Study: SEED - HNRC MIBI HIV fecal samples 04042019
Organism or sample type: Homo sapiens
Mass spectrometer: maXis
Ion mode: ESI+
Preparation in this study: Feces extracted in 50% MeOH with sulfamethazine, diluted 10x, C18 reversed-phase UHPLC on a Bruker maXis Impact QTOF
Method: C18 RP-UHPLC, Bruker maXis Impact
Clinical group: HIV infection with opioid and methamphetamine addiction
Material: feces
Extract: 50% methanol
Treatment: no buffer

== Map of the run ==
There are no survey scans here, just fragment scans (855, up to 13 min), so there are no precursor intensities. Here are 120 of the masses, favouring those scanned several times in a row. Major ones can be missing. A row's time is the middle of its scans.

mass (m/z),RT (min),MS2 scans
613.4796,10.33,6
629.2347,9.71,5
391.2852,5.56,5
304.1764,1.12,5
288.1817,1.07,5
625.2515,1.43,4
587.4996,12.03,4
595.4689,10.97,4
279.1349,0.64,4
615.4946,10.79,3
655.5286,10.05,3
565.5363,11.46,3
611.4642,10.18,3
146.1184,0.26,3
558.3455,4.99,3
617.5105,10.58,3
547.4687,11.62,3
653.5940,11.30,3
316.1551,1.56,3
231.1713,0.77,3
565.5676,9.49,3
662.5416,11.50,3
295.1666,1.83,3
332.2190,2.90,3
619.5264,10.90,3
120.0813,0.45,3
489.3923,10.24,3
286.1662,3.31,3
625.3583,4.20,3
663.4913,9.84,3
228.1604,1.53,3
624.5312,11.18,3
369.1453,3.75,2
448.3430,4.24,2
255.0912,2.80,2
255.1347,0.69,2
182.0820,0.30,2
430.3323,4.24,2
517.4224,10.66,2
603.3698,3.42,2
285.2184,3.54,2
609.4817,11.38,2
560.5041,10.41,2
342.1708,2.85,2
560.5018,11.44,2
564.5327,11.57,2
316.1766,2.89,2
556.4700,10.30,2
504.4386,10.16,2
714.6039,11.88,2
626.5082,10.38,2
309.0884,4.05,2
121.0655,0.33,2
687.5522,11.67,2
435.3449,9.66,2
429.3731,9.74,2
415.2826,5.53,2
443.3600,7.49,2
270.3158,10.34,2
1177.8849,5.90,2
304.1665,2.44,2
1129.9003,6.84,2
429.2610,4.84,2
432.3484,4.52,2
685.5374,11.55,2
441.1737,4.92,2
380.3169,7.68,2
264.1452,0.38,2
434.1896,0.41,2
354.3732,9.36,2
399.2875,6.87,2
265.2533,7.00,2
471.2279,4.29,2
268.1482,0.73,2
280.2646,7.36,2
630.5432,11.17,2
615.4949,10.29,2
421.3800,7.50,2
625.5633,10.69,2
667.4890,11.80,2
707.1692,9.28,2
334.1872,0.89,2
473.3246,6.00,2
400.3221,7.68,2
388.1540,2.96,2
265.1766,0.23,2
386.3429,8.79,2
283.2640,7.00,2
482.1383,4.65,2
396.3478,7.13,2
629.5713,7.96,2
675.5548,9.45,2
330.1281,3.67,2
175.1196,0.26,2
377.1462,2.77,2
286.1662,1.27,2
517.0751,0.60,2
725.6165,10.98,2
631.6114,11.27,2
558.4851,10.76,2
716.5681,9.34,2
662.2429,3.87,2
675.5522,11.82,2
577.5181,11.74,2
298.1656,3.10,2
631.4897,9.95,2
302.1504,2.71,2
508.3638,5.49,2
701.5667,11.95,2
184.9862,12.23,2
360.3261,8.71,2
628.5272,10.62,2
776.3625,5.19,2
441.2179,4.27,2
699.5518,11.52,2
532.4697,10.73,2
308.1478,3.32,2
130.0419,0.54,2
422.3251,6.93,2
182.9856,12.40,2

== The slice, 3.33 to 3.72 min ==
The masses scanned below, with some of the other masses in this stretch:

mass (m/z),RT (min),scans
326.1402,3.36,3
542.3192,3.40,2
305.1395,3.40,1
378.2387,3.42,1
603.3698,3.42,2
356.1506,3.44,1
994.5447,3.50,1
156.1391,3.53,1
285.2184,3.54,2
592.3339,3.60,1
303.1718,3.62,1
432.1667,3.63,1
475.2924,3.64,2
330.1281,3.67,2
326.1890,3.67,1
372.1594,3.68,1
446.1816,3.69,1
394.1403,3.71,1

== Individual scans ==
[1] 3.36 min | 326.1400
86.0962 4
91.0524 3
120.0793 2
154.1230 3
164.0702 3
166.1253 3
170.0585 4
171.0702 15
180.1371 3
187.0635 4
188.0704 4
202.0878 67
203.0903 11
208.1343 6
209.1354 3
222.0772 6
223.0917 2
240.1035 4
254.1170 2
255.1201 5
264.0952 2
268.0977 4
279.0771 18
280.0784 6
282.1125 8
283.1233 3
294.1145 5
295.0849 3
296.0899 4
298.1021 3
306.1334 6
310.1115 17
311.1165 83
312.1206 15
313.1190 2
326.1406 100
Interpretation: C19H20NO4+; most likely C19H19NO4 as [M+H]+. No structure assigned. Confidence 0.81.
Fragment ions:
  326.1406: C19H20NO4+ (precursor)
  311.1165: C18H17NO4+•
  294.1145: C18H16NO3+ loss of CH4O
  282.1125: C17H16NO3+ loss of C2H4O
  268.0977: C16H14NO3+ loss of C3H6O
  240.1035: C15H14NO2+ loss of C4H6O2
  222.0772: C11H12NO4+ loss of C8H8
  202.0878: C12H12NO2+ loss of C7H8O2
  188.0704: C11H10NO2+ loss of C8H10O2
  86.0962: C5H12N+
Structure candidates for C19H19NO4 [M+H]+, most likely first:
  3'-Hydroxypapaverine, COc1ccc(Cc2nccc3cc(OC)c(OC)cc23)cc1O: 0.34
  4'-Hydroxypapaverine, COc1cc(Cc2nccc3cc(OC)c(OC)cc23)ccc1O: 0.19
  5-[(6,7-dimethoxyisoquinolin-4-yl)methyl]-2-methoxyphenol, COc1ccc(Cc2cncc3cc(OC)c(OC)cc23)cc1O: 0.08
  4-[(6,7-dimethoxyisoquinolin-4-yl)methyl]-2-methoxyphenol, COc1cc(Cc2cncc3cc(OC)c(OC)cc23)ccc1O: 0.06
  not listed: 0.33

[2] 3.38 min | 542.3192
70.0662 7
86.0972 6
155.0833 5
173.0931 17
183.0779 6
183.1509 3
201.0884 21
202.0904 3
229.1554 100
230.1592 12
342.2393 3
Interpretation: C25H44N5O8+; most likely C25H43N5O8 as [M+H]+. No structure assigned. Confidence 0.80.
Fragment ions:
  229.1554: C11H21N2O3+
  201.0884: C8H13N2O4+
  183.0779: C8H11N2O3+
  173.0931: C7H13N2O3+
  86.0972: C5H12N+
  70.0662: C4H8N+

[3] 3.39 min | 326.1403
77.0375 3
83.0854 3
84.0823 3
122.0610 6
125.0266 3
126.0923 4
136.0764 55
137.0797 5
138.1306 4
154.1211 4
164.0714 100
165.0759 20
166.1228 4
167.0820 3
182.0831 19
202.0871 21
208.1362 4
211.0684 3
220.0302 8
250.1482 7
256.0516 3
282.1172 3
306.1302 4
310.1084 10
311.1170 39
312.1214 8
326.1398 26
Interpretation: Ion formula C19H20NO4+; adduct and structure open. Confidence 0.97.
Fragment ions:
  326.1398: C19H20NO4+ (precursor)
  311.1170: C18H17NO4+•
  310.1084: C18H16NO4+ loss of CH4
  202.0871: C12H12NO2+ loss of C7H8O2
  182.0831: C9H12NO3+ loss of C10H8O
  164.0714: C9H10NO2+ loss of C10H10O2
  136.0764: C8H10NO+ loss of C11H10O3
  122.0610: C7H8NO+

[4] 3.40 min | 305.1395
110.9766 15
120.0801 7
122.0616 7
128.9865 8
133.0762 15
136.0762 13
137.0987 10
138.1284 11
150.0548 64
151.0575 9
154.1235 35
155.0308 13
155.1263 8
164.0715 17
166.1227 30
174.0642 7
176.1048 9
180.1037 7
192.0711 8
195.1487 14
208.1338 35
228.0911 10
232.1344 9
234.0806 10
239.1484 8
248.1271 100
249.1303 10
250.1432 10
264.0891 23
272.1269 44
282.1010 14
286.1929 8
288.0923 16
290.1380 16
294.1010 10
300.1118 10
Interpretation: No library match. No formula scored well. Fragments with one fitting formula: 154.1235 C9H16NO+, 138.1284 C9H16N+, 133.0762 C8H9N2+.

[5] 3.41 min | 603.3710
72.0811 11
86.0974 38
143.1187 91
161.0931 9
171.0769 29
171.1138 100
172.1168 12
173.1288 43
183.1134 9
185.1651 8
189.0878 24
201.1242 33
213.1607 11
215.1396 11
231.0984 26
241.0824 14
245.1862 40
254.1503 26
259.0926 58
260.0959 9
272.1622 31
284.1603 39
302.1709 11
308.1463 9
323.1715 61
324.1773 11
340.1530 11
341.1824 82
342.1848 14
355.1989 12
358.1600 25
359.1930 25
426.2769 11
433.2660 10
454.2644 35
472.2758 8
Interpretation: C27H51N6O9+; most likely C27H50N6O9 as [M+H]+. No structure assigned. Confidence 0.95. Likely class: Carboxylic acids and derivatives.
Fragment ions:
  426.2769: C25H36N3O3+
  359.1930: C15H27N4O6+
  358.1600: C10H24N5O9+
  272.1622: C12H22N3O4+
  259.0926: C10H15N2O6+
  254.1503: C12H20N3O3+
  245.1862: C12H25N2O3+
  241.0824: C10H13N2O5+
  231.0984: C9H15N2O5+
  215.1396: C10H19N2O3+
  213.1607: C11H21N2O2+
  201.1242: C9H17N2O3+
  189.0878: C7H13N2O4+
  185.1651: C10H21N2O+
  183.1134: C9H15N2O2+
  173.1288: C8H17N2O2+
  171.1138: C8H15N2O2+
  171.0769: C7H11N2O3+
  161.0931: C6H13N2O3+
  143.1187: C7H15N2O+
  86.0974: C5H12N+
  72.0811: C4H10N+

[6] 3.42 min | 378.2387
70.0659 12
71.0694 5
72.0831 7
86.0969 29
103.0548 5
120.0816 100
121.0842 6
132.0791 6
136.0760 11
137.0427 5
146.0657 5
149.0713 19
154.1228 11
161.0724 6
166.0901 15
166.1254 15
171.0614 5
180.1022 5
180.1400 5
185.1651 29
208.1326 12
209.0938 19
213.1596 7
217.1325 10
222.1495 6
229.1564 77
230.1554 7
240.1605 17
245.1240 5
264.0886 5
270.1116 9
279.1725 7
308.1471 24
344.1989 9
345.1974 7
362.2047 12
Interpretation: C20H32N3O4+; most likely C20H31N3O4 as [M+H]+. No structure assigned. Confidence 0.87. Likely class: Polypeptides. A better scan would help confirm this.
Fragment ions:
  344.1989: C19H26N3O3+
  279.1725: C15H23N2O3+ loss of C5H9NO
  240.1605: C13H22NO3+ loss of C7H10N2O
  230.1554: C15H20NO+ loss of C5H12N2O3
  229.1564: C11H21N2O3+ loss of C9H11NO
  222.1495: C13H20NO2+ loss of C7H12N2O2
  213.1596: C11H21N2O2+ loss of C9H11NO2
  209.0938: C10H13N2O3+ loss of C10H19NO
  185.1651: C10H21N2O+ loss of C10H11NO3
  180.1400: C11H18NO+ loss of C9H14N2O3
  180.1022: C10H14NO2+ loss of C10H18N2O2
  161.0724: C9H9N2O+
  154.1228: C9H16NO+
  149.0713: C8H9N2O+
  136.0760: C8H10NO+
  120.0816: C8H10N+
  103.0548: C8H7+
  86.0969: C5H12N+
  70.0659: C4H8N+
Structure candidates for C20H31N3O4 [M+H]+, most likely first:
  Val-Leu-Phe, CC(C)CC(NC(=O)C(N)C(C)C)C(=O)NC(Cc1ccccc1)C(=O)O: 0.15
  Val-Ile-Phe, CCC(C)C(NC(=O)C(N)C(C)C)C(=O)NC(Cc1ccccc1)C(=O)O: 0.06
  not listed: 0.79

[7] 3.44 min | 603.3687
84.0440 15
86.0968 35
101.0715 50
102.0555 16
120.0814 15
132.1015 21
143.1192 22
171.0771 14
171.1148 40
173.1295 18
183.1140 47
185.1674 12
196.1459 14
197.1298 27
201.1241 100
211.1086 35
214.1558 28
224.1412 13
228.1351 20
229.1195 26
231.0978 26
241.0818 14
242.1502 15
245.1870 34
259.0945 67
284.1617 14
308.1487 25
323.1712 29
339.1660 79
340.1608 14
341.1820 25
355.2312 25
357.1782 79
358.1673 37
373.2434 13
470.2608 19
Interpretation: C27H51N6O9+; most likely C27H50N6O9 as [M+H]+. No structure assigned. A better scan would help confirm this. Confidence 0.87.
Fragment ions:
  470.2608: C21H36N5O7+ loss of C6H15NO2
  373.2434: C12H33N6O7+
  357.1782: C15H25N4O6+
  355.2312: C12H31N6O6+
  340.1608: C13H26NO9+
  284.1617: C13H22N3O4+
  245.1870: C12H25N2O3+
  242.1502: C11H20N3O3+
  231.0978: C9H15N2O5+
  228.1351: C10H18N3O3+
  224.1412: C11H18N3O2+
  214.1558: C10H20N3O2+
  211.1086: C10H15N2O3+
  201.1241: C9H17N2O3+
  197.1298: C10H17N2O2+
  196.1459: C10H18N3O+
  183.1140: C9H15N2O2+
  173.1295: C8H17N2O2+
  171.0771: C7H11N2O3+
  143.1192: C7H15N2O+
  120.0814: C8H10N+
  102.0555: C4H8NO2+
  101.0715: C4H9N2O+
  86.0968: C5H12N+
  84.0440: C4H6NO+

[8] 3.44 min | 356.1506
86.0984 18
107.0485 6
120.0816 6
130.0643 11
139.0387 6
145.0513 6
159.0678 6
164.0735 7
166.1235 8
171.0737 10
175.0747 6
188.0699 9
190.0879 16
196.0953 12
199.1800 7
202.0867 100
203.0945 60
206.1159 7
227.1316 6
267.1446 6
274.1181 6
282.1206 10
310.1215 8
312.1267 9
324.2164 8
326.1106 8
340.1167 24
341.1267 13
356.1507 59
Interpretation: Tentative composition C20H22NO5+. Confidence 0.80.
Fragment ions:
  356.1507: C20H22NO5+ (precursor)
  341.1267: C19H19NO5+•
  203.0945: C12H13NO2+•
  202.0867: C12H12NO2+ loss of C8H10O3
  190.0879: C11H12NO2+ loss of C9H10O3
  166.1235: C10H16NO+ loss of C10H6O4
  139.0387: C7H7O3+
  120.0816: C8H10N+
Structure candidates for C20H21NO5 [M+H]+, most likely first:
  COc1cc(O)c(Cc2nccc3cc(OC)c(OC)cc23)cc1OC: 0.21
  COc1cc2ccnc(Cc3ccc(OC)c(OC)c3O)c2cc1OC: 0.07
  COc1cc2ccnc(Cc3cc(O)c(OC)c(OC)c3)c2cc1OC (in silico): 0.03
  not listed: 0.69

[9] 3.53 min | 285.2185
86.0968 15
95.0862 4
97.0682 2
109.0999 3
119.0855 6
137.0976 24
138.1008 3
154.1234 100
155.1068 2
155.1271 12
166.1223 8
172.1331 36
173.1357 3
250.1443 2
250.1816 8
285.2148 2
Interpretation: C15H29N2O3+; most likely C15H28N2O3 as [M+H]+. No structure assigned. Confidence 0.97. Likely class: Carboxylic acids and derivatives.
Fragment ions:
  250.1816: C15H24NO2+ loss of H2O + NH3
  172.1331: C9H18NO2+ loss of C6H11NO
  154.1234: C9H16NO+ loss of C6H13NO2
  137.0976: C9H13O+ loss of C6H16N2O2
  119.0855: C9H11+
  86.0968: C5H12N+ loss of C10H17NO3
Structure candidates for C15H28N2O3 [M+H]+, most likely first:
  CC(C)CC(N)C(=O)NCC1(CC(=O)O)CCCCC1: 0.32
  not listed: 0.68

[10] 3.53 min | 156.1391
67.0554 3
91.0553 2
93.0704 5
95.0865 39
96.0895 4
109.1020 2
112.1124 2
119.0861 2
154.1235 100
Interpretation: Ion formula C9H18NO+; adduct and structure open.

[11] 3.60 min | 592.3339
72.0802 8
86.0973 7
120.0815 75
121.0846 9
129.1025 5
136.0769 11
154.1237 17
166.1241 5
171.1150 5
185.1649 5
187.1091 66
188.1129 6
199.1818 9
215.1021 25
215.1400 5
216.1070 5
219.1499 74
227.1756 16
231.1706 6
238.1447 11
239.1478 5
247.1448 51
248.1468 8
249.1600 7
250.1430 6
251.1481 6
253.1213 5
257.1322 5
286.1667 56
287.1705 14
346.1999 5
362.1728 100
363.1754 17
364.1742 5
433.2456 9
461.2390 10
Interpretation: C29H46N5O8+; most likely C29H45N5O8 as [M+H]+. No structure assigned. Confidence 0.94.
Fragment ions:
  461.2390: C23H33N4O6+ loss of C6H13NO2
  433.2456: C22H33N4O5+ loss of C7H13NO3
  364.1742: C14H26N3O8+
  362.1728: C18H24N3O5+
  346.1999: C15H28N3O6+
  257.1322: C20H17+
  249.1600: C14H21N2O2+
  247.1448: C14H19N2O2+
  238.1447: C13H20NO3+
  231.1706: C11H23N2O3+
  227.1756: C12H23N2O2+
  219.1499: C13H19N2O+
  215.1400: C10H19N2O3+
  215.1021: C7H13N5O3+•
  199.1818: C11H23N2O+
  187.1091: C8H15N2O3+
  185.1649: C10H21N2O+
  166.1241: C10H16NO+
  154.1237: C9H16NO+
  136.0769: C8H10NO+
  129.1025: C6H13N2O+
  120.0815: C8H10N+
  86.0973: C5H12N+
  72.0802: C4H10N+
Structure candidates for C29H45N5O8 [M+H]+, most likely first:
  CCC(C)C(NC(=O)C(NC(=O)C(Cc1ccccc1)NC(=O)C(NC(=O)C(N)CC(=O)O)C(C)C)C(C)C)C(=O)O (in silico): 0.05
  CC(C)CC(NC(=O)C(NC(=O)C(Cc1ccccc1)NC(=O)C(NC(=O)C(N)CC(=O)O)C(C)C)C(C)C)C(=O)O (in silico): 0.05
  not listed: 0.90

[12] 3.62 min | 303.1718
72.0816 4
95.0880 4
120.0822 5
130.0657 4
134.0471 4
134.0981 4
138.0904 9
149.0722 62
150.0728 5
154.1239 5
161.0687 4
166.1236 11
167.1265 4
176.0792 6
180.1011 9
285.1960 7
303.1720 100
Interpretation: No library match. No formula scored well. Fragments with one fitting formula: 166.1236 C10H16NO+, 154.1239 C9H16NO+, 130.0657 C9H8N+, 120.0822 C8H10N+, 72.0816 C4H10N+.

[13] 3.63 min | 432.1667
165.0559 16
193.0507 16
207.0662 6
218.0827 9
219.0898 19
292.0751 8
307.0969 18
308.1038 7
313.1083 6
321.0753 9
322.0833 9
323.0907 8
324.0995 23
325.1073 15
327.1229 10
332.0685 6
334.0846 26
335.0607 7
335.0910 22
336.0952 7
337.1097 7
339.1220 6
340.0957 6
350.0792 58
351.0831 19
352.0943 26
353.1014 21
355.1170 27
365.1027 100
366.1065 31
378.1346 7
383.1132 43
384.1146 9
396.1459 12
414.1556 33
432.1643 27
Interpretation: [M+H]+ of C22H25NO8; best candidate, uncertain: Oxynarcotine, CNCCc1cc2c(c(OC)c1CC(=O)c1ccc(OC)c(OC)c1C(=O)O)OCO2. Confidence 0.56. Likely class: Stilbenes.
Fragment ions:
  432.1643: C22H26NO8+ (precursor)
  414.1556: C22H24NO7+ loss of H2O
  396.1459: C22H22NO6+ loss of 2 H2O
  383.1132: C21H19O7+
  378.1346: C22H20NO5+ loss of 3 H2O
  365.1027: C21H17O6+
  353.1014: C20H17O6+
  352.0943: C20H16O6+•
  350.0792: C20H14O6+•
  337.1097: C20H17O5+
  335.0910: C20H15O5+
  334.0846: C20H14O5+•
  327.1229: C19H19O5+ loss of C3H7NO3
  325.1073: C19H17O5+ loss of C3H9NO3
  324.0995: C19H16O5+•
  321.0753: C19H13O5+
  313.1083: C18H17O5+ loss of C4H9NO3
  307.0969: C19H15O4+
  219.0898: C12H13NO3+•
  218.0827: C12H12NO3+
  207.0662: C11H11O4+
  193.0507: C10H9O4+
  165.0559: C9H9O3+
Structure candidates for C22H25NO8 [M+H]+, most likely first:
  Oxynarcotine, CNCCc1cc2c(c(OC)c1CC(=O)c1ccc(OC)c(OC)c1C(=O)O)OCO2: 0.56
  COc1ccc(C(O)C2c3c(cc4c(c3OC)OCO4)CCN2C)c(C(=O)O)c1OC: 0.07
  not listed: 0.37

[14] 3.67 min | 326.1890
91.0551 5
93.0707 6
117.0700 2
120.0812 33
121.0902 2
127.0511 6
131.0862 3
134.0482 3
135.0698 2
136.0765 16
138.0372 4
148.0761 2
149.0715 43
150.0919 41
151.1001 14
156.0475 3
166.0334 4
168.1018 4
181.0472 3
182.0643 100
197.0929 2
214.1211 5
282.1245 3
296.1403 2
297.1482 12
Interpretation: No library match. No formula scored well. Fragments with one fitting formula: 136.0765 C8H10NO+, 120.0812 C8H10N+, 93.0707 C7H9+, 91.0551 C7H7+. Commonly read as 136.0765 (tyrosine immonium), 120.0812 (phenylalanine immonium), though other structures fit.

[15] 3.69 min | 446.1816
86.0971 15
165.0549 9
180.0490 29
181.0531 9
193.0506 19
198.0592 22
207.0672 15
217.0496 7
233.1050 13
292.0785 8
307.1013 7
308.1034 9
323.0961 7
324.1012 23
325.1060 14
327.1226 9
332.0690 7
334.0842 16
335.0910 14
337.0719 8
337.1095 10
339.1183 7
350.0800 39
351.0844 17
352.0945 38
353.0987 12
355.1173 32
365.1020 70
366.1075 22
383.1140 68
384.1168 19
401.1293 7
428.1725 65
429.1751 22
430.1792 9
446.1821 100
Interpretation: [M+H]+ of C23H27NO8; best candidate, uncertain: Narceine, COc1ccc(C(=O)Cc2c(CCN(C)C)cc3c(c2OC)OCO3)c(C(=O)O)c1OC. Confidence 0.66.
Fragment ions:
  446.1821: C23H28NO8+ (precursor)
  428.1725: C23H26NO7+ loss of H2O
  383.1140: C21H19O7+
  365.1020: C21H17O6+
  355.1173: C20H19O6+ loss of C3H9NO2
  352.0945: C20H16O6+•
  350.0800: C20H14O6+•
  337.1095: C20H17O5+
  335.0910: C20H15O5+
  334.0842: C20H14O5+•
  332.0690: C20H12O5+•
  327.1226: C19H19O5+ loss of C4H9NO3
  324.1012: C19H16O5+•
  233.1050: C13H15NO3+•
  217.0496: C12H9O4+
  207.0672: C11H11O4+
  193.0506: C10H9O4+
  165.0549: C9H9O3+
  86.0971: C5H12N+
Structure candidates for C23H27NO8 [M+H]+, most likely first:
  Narceine, COc1ccc(C(=O)Cc2c(CCN(C)C)cc3c(c2OC)OCO3)c(C(=O)O)c1OC: 0.66
  not listed: 0.34

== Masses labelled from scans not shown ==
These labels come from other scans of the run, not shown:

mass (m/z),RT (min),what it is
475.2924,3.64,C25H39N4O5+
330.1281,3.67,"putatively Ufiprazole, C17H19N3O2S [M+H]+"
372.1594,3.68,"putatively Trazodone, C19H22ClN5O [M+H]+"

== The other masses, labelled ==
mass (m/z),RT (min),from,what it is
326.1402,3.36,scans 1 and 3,probably C19H19NO4 [M+H]+
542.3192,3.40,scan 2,probably C25H43N5O8 [M+H]+
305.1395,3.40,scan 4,unknown
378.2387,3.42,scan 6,probably C20H31N3O4 [M+H]+
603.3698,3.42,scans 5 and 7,probably C27H50N6O9 [M+H]+
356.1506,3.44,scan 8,tentatively C20H22NO5+
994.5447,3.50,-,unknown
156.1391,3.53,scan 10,probably C9H18NO+
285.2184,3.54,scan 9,probably C15H28N2O3 [M+H]+
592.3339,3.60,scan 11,probably C29H45N5O8 [M+H]+
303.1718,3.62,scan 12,unknown
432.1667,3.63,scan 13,"tentatively Oxynarcotine, C22H25NO8 [M+H]+"
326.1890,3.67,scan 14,unknown
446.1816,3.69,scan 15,"tentatively Narceine, C23H27NO8 [M+H]+"
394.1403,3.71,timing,probably [M+Na]+ of the molecule that gives 372.1594 (putatively Trazodone)

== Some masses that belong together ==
- At 3.68 min, 2 masses probably come from one molecule, putatively Trazodone (C19H22ClN5O): 372.1594 [M+H]+ and 394.1403 [M+Na]+.